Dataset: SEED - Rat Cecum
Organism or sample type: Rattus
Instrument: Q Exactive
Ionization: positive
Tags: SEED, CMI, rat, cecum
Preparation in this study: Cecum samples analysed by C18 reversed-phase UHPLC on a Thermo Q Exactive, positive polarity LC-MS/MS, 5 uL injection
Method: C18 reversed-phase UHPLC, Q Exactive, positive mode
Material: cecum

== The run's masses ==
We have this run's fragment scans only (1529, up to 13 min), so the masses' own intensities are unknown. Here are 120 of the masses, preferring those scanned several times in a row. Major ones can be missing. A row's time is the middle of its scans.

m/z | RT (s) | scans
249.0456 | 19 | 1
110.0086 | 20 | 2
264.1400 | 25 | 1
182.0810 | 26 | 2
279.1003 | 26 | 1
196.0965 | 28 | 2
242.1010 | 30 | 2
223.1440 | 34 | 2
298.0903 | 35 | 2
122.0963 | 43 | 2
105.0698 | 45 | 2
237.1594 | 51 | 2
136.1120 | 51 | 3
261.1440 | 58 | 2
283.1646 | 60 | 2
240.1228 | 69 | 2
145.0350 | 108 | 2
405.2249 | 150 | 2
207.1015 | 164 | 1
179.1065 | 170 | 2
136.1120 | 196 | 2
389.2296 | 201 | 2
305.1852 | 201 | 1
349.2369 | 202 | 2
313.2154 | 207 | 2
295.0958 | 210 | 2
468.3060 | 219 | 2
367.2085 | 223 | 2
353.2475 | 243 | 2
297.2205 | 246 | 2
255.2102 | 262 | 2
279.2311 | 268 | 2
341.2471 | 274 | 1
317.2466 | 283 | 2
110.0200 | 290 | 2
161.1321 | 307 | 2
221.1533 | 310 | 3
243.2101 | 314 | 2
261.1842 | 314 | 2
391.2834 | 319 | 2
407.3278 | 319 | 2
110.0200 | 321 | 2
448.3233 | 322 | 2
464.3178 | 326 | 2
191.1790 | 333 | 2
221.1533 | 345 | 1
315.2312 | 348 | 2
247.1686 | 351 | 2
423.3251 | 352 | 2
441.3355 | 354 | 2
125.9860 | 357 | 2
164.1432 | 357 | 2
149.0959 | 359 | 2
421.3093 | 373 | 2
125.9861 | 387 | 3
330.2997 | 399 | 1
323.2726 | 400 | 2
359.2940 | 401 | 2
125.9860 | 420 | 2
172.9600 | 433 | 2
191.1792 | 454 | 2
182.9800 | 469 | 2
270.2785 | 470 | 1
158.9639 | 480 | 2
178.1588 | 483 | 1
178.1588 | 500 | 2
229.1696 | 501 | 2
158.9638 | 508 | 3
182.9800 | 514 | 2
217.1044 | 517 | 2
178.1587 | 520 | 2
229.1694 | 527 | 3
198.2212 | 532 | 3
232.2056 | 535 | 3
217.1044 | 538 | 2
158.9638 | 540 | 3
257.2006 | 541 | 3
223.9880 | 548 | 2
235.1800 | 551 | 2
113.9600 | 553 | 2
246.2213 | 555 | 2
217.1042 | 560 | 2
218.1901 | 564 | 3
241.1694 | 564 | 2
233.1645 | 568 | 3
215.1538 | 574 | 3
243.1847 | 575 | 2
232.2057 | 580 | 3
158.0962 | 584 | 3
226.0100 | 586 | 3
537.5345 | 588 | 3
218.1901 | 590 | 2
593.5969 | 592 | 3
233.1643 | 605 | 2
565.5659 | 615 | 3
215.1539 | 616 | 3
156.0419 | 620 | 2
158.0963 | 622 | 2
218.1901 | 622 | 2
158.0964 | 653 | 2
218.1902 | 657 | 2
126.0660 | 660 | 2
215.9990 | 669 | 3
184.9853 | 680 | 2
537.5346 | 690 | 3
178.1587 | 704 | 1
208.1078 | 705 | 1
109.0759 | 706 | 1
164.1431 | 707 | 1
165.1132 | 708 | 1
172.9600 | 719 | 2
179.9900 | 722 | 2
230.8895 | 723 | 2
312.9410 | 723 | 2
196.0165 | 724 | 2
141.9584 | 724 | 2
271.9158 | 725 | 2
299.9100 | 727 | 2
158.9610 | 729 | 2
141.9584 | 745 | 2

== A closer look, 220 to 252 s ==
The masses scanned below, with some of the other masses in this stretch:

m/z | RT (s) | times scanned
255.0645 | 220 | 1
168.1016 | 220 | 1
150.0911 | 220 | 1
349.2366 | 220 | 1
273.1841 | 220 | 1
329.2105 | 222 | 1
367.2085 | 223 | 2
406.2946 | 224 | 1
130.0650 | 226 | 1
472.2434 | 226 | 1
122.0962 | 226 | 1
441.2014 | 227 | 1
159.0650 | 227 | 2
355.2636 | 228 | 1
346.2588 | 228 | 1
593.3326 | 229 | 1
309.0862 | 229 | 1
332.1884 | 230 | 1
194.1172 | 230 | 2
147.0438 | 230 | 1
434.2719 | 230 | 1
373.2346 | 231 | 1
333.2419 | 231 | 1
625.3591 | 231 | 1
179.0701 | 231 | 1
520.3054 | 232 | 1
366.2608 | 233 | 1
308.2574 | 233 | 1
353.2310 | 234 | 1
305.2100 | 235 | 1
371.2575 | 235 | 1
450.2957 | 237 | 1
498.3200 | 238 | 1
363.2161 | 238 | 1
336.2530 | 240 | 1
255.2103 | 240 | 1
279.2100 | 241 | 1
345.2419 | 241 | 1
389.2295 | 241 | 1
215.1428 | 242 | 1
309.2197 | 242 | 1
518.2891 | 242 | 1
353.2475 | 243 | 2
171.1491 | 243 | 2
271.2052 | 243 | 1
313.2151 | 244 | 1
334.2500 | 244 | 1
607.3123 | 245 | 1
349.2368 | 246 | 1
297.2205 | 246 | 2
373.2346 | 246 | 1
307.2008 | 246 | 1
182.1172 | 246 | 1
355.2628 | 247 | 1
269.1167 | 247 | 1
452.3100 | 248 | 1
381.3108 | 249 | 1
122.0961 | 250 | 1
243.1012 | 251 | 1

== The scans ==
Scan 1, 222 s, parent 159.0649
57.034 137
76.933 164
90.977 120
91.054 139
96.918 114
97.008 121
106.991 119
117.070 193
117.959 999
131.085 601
Ion formula probably C7H11O4+. This scan alone may not settle the call.

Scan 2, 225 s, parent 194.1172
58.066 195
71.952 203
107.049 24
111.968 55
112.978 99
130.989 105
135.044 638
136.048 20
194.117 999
C11H16NO2+; most likely C11H16NO2 as [M]+. No structure assigned.
Peak formulas, by exact mass:
- 194.117 C11H16NO2+ precursor
- 135.044 C8H7O2+ (C3H9N lost)
- 58.066 C3H8N+
Structure candidates for C11H16NO2 [M]+, most likely first:
- (4-carboxyphenyl)methyl-trimethylazanium, C[N+](C)(C)Cc1ccc(C(=O)O)cc1: 48%
- (3-carboxyphenyl)methyl-trimethylazanium, C[N+](C)(C)Cc1cccc(C(=O)O)c1: 3%
- something else: 49%

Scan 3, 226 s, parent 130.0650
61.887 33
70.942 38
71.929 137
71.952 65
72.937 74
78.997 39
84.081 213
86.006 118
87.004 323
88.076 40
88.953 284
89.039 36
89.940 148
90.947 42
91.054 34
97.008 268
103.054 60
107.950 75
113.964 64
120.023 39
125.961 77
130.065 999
Ion formula probably C9H8N+. Another ion of the same compound would help confirm this. Some main peaks are unassigned, so the spectrum may be mixed.

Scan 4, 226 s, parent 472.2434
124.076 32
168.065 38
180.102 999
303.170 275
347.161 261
Ranked ion formulas (unconfirmed): C25H34N3O6+, score 0.39.

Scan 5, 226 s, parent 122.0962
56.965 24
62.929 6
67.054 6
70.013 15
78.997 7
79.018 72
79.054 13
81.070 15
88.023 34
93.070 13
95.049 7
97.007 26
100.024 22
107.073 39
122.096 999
C8H12N+; most likely C8H11N as [M+H]+. No structure assigned.

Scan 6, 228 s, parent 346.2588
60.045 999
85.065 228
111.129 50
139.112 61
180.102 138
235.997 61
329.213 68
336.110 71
Ion formula probably C18H36NO5+. This scan alone may not settle the call.
Peak formulas, by exact mass:
- 180.102 C10H14NO2+
- 139.112 C9H15O+
- 85.065 C5H9O+
- 60.045 C2H6NO+

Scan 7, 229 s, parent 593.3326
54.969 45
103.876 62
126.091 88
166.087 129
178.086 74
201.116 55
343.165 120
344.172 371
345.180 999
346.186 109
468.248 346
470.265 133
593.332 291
[M+H]+ of C33H44N4O6; best candidate, uncertain: Urobilinogen, CCC1=C(C)C(Cc2[nH]c(Cc3[nH]c(CC4NC(=O)C(C)=C4CC)c(C)c3CCC(=O)O)c(CCC(=O)O)c2C)NC1=O. Likely class: Tetrapyrroles and derivatives.
Peak formulas, by exact mass:
- 593.332 C33H45N4O6+ precursor
- 470.265 C26H36N3O5+
- 468.248 C26H34N3O5+
- 345.180 C19H25N2O4+
- 344.172 C19H24N2O4+•
- 343.165 C19H23N2O4+
- 178.086 C10H12NO2+
- 166.087 C9H12NO2+
- 126.091 C7H12NO+
Structure candidates for C33H44N4O6 [M+H]+, most likely first:
- Urobilinogen, CCC1=C(C)C(Cc2[nH]c(Cc3[nH]c(CC4NC(=O)C(C)=C4CC)c(C)c3CCC(=O)O)c(CCC(=O)O)c2C)NC1=O: 51%
- something else: 49%

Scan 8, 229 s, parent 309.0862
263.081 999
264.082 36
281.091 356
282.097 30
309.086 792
[M+H]+ of C17H12N2O4, probably Flazin, O=C(O)c1cc2c([nH]c3ccccc32)c(-c2ccc(CO)o2)n1.
Peak formulas, by exact mass:
- 309.086 C17H13N2O4+ precursor
- 281.091 C16H13N2O3+ (CO lost)
- 263.081 C16H11N2O2+ (CH2O2 lost)
Structure candidates for C17H12N2O4 [M+H]+, most likely first:
- Flazin, O=C(O)c1cc2c([nH]c3ccccc32)c(-c2ccc(CO)o2)n1: 75%
- something else: 25%

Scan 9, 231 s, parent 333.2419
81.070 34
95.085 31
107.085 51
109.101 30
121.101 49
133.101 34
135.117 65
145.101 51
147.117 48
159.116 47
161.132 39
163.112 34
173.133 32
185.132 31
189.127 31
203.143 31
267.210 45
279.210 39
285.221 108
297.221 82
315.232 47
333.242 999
[M+H]+ of C21H32O3; a weak lead is Alfaxalone, CC(=O)C1CCC2C3CCC4CC(O)CCC4(C)C3C(=O)CC12C or something close to it.
Peak formulas, by exact mass:
- 333.242 C21H33O3+ precursor
- 315.232 C21H31O2+ (H2O lost)
- 297.221 C21H29O+ (2 H2O lost)
- 285.221 C20H29O+ (CH4O2 lost)
- 279.210 C21H27+ (3 H2O lost)
- 267.210 C20H27+
- 203.143 C14H19O+
- 189.127 C13H17O+
- 185.132 C14H17+
- 173.133 C13H17+
- 163.112 C11H15O+
- 161.132 C12H17+
- 159.116 C12H15+
- 147.117 C11H15+
- 145.101 C11H13+
- 135.117 C10H15+
- 133.101 C10H13+
- 121.101 C9H13+
- 109.101 C8H13+
- 107.085 C8H11+
- 95.085 C7H11+
- 81.070 C6H9+
Structure candidates for C21H32O3 [M+H]+, most likely first:
- Alfaxalone, CC(=O)C1CCC2C3CCC4CC(O)CCC4(C)C3C(=O)CC12C: 47%
- CC(=O)C1CCC2C3CCC4CC(O)CCC4(C)C3C3OC3C12C: 6%
- something else: 47%

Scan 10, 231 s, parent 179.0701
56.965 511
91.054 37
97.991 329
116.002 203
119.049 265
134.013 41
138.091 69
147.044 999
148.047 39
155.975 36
[M+H]+ of C10H10O3, probably Methyl 4-hydroxycinnamate, COC(=O)C=Cc1ccc(O)cc1.
Peak formulas, by exact mass:
- 147.044 C9H7O2+ coumaroyl acylium
- 119.049 C8H7O+ (*C=Cc1ccc(O)cc1)
Structure candidates for C10H10O3 [M+H]+, most likely first:
- Methyl 4-hydroxycinnamate, COC(=O)C=Cc1ccc(O)cc1: 72%
- something else: 28%

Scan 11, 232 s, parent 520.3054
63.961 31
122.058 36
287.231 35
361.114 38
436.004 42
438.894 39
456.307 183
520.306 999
Ion formula probably C27H47NNaO5S+. This scan alone may not settle the call.
Peak formulas, by exact mass:
- 520.306 C27H47NNaO5S+ precursor
- 456.307 C26H43NNaO4+ (CH4OS lost)
- 122.058 C5H9NNaO+

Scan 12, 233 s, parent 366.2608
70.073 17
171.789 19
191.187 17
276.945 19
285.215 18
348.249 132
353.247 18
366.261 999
Ion formula probably C19H37NNaO4+. This scan alone may not settle the call.
Peak formulas, by exact mass:
- 366.261 C19H37NNaO4+ precursor
- 348.249 C19H35NNaO3+ (H2O lost)

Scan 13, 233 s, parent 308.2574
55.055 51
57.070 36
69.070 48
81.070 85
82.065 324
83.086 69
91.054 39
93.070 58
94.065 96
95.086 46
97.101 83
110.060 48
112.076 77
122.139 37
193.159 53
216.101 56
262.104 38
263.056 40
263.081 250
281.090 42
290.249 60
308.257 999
Ion formula probably C19H34NO2+. Another ion of the same compound would help confirm this.
Peak formulas, by exact mass:
- 308.257 C19H34NO2+ precursor
- 290.249 C19H32NO+ (H2O lost)
- 193.159 C13H21O+
- 112.076 C6H10NO+
- 110.060 C6H8NO+
- 97.101 C7H13+
- 95.086 C7H11+
- 94.065 C6H8N+
- 93.070 C7H9+
- 91.054 C7H7+
- 83.086 C6H11+
- 82.065 C5H8N+
- 81.070 C6H9+
- 69.070 C5H9+
- 57.070 C4H9+
- 55.055 C4H7+

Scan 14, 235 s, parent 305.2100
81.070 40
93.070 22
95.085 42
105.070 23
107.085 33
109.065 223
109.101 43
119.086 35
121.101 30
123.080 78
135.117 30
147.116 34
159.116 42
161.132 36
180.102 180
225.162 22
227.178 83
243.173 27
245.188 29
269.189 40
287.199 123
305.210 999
C19H29O3+; most likely C19H28O3 as [M+H]+. No structure assigned.
Peak formulas, by exact mass:
- 305.210 C19H29O3+ precursor
- 287.199 C19H27O2+ (H2O lost)
- 269.189 C19H25O+ (2 H2O lost)
- 243.173 C17H23O+ (C2H6O2 lost)
- 161.132 C12H17+
- 159.116 C12H15+
- 147.116 C11H15+
- 135.117 C10H15+
- 123.080 C8H11O+
- 121.101 C9H13+
- 119.086 C9H11+
- 109.101 C8H13+
- 109.065 C7H9O+
- 107.085 C8H11+
- 105.070 C8H9+
- 95.085 C7H11+
- 93.070 C7H9+
- 81.070 C6H9+
Structure candidates for C19H28O3 [M+H]+, most likely first:
- CC12CCC(=O)C=C1CCC1C2CCC2(C)C1CCC2(O)O: 7%
- CC1=CC(=O)CC2C1(C)CCC1CC(CC(=O)O)CCC12C: 5%
- CC12CCC3C(CCC4=CC(=O)CCC43C)C1C(O)(O)CC2: 3%
- something else: 85%

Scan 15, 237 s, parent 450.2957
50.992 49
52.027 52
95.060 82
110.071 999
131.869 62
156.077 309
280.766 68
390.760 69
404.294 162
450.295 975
C24H40N3O5+; most likely C24H39N3O5 as [M+H]+. No structure assigned.
Peak formulas, by exact mass:
- 450.295 C24H40N3O5+ precursor
- 156.077 C6H10N3O2+
- 110.071 C5H8N3+
- 95.060 C5H7N2+

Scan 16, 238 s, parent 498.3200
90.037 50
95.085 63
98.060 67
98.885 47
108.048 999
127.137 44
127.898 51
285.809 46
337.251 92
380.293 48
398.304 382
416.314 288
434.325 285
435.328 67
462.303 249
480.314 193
Fragments with one fitting formula: 98.060 C5H8NO+, 95.085 C7H11+.

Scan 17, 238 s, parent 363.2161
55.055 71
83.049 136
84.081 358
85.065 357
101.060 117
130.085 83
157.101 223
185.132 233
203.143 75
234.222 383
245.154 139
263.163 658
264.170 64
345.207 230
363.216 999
Fragments with one fitting formula: 157.101 C12H13+, 101.060 C5H9O2+, 85.065 C5H9O+, 84.081 C5H10N+, 83.049 C5H7O+, 55.055 C4H7+. Commonly read as 84.081 (lysine or pipecolate immonium), though other structures fit.

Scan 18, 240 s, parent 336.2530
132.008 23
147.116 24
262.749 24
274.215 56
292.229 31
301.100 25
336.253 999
C20H34NO3+; most likely C20H33NO3 as [M+H]+. No structure assigned.

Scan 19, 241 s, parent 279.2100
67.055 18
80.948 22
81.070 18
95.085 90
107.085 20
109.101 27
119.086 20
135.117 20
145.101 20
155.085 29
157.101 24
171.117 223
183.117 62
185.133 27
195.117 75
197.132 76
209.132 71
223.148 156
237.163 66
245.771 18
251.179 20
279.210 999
Ion formula probably C21H27+.
Peak formulas, by exact mass:
- 279.210 C21H27+ precursor
- 251.179 C19H23+ (C2H4 lost)
- 237.163 C18H21+ (C3H6 lost)
- 223.148 C17H19+ (C4H8 lost)
- 209.132 C16H17+ (C5H10 lost)
- 197.132 C15H17+ (C6H10 lost)
- 195.117 C15H15+ (C6H12 lost)
- 185.133 C14H17+ (C7H10 lost)
- 183.117 C14H15+ (C7H12 lost)
- 171.117 C13H15+
- 157.101 C12H13+
- 155.085 C12H11+
- 145.101 C11H13+
- 135.117 C10H15+
- 119.086 C9H11+
- 109.101 C8H13+
- 107.085 C8H11+
- 95.085 C7H11+
- 81.070 C6H9+
- 67.055 C5H7+

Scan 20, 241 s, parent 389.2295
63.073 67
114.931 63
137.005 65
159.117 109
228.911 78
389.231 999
Ion formula probably C21H34NaO5+.

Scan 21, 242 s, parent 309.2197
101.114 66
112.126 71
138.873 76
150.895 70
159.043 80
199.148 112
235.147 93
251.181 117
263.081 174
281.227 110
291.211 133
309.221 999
Ion formula probably C22H29O+. This scan alone may not settle the call.

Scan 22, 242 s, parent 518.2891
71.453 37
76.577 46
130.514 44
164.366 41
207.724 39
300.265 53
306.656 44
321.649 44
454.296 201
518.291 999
Ion formula probably C27H45NNaO5S+. This scan alone may not settle the call.

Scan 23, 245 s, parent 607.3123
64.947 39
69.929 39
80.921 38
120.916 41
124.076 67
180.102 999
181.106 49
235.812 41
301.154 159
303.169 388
Ion formula probably C33H43N4O7+.
Peak formulas, by exact mass:
- 303.169 C17H23N2O3+
- 301.154 C17H21N2O3+
- 180.102 C10H14NO2+
- 124.076 C7H10NO+

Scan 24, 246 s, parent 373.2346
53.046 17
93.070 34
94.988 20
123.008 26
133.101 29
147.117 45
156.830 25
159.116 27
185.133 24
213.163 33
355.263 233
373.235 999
Ion formula probably C21H34NaO4+. This scan alone may not settle the call.

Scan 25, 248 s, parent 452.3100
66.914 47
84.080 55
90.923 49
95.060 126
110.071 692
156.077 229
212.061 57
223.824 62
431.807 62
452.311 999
C24H42N3O5+; most likely C24H41N3O5 as [M+H]+. No structure assigned. This scan alone may not settle the call.
Peak formulas, by exact mass:
- 452.311 C24H42N3O5+ precursor
- 156.077 C6H10N3O2+
- 110.071 C5H8N3+
- 95.060 C5H7N2+
- 84.080 C5H10N+

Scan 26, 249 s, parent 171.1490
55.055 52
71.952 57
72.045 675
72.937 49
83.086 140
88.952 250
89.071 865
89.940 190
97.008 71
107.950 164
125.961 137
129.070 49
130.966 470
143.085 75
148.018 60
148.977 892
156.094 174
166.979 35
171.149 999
Ion formula probably C9H19N2O+.

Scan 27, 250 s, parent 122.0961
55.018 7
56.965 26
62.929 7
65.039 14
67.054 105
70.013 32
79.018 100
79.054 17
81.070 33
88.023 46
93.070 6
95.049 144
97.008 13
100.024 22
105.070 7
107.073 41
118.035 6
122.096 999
C8H12N+; most likely C8H11N as [M+H]+. No structure assigned.

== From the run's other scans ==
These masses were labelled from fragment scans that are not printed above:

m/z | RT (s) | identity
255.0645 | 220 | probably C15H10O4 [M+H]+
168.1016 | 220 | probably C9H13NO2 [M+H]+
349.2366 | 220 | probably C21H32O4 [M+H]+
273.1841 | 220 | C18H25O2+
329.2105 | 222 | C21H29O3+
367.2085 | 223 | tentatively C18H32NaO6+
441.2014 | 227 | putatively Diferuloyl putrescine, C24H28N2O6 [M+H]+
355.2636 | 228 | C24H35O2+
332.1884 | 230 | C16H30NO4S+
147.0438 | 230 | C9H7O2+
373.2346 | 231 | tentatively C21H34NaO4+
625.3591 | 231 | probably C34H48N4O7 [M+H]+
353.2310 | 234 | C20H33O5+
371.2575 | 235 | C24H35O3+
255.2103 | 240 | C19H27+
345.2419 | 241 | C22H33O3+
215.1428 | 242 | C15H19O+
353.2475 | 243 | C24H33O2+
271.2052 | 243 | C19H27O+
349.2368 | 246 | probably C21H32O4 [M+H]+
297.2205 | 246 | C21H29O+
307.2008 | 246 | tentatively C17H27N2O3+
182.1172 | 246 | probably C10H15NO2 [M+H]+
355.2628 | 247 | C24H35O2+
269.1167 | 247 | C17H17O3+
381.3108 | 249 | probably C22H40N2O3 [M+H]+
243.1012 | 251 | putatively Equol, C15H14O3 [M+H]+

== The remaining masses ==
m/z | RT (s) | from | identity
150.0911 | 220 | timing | probably [M+H-H2O]+ of the molecule that gives 168.1016 (C9H13NO2)
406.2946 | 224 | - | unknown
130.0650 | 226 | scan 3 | tentatively C9H8N+ (the spectrum may be mixed)
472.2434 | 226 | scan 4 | unknown
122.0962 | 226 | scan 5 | probably C8H11N [M+H]+
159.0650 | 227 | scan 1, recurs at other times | tentatively C7H11O4+ (perhaps background, or a peak's tail)
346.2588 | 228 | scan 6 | tentatively C18H36NO5+
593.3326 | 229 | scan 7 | tentatively Urobilinogen, C33H44N4O6 [M+H]+
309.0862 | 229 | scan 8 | likely Flazin, C17H12N2O4 [M+H]+
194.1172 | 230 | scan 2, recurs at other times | probably C11H16NO2 [M]+ (perhaps background, or a peak's tail)
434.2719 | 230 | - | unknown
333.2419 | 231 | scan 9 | tentatively Alfaxalone or an isomer, C21H32O3 [M+H]+
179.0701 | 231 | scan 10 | likely Methyl 4-hydroxycinnamate, C10H10O3 [M+H]+
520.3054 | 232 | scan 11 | tentatively C27H47NNaO5S+
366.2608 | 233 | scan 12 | tentatively C19H37NNaO4+
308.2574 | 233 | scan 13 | tentatively C19H34NO2+
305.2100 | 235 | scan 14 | probably C19H28O3 [M+H]+
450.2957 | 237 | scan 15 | probably C24H39N3O5 [M+H]+
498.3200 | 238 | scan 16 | unknown
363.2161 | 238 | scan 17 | unknown
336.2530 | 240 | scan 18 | probably C20H33NO3 [M+H]+
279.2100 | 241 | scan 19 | tentatively C21H27+
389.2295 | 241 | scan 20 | tentatively C21H34NaO5+
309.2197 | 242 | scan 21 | tentatively C22H29O+
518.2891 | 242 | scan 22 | tentatively C27H45NNaO5S+
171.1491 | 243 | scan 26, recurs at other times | tentatively C9H19N2O+ (perhaps background, or a peak's tail)
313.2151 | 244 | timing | probably [M+H-2H2O]+ of the molecule that gives 349.2368 (C21H32O4)
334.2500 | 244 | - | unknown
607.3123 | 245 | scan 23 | tentatively C33H43N4O7+
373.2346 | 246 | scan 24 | tentatively C21H34NaO4+
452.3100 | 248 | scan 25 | probably C24H41N3O5 [M+H]+
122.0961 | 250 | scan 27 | probably C8H11N [M+H]+

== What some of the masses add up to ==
- At 220 s, 2 masses probably come from one molecule, C9H13NO2: 168.1016 [M+H]+ and 150.0911 [M+H-H2O]+.
- At 246 s, 2 masses probably come from one molecule, C21H32O4: 349.2368 [M+H]+ and 313.2151 [M+H-2H2O]+.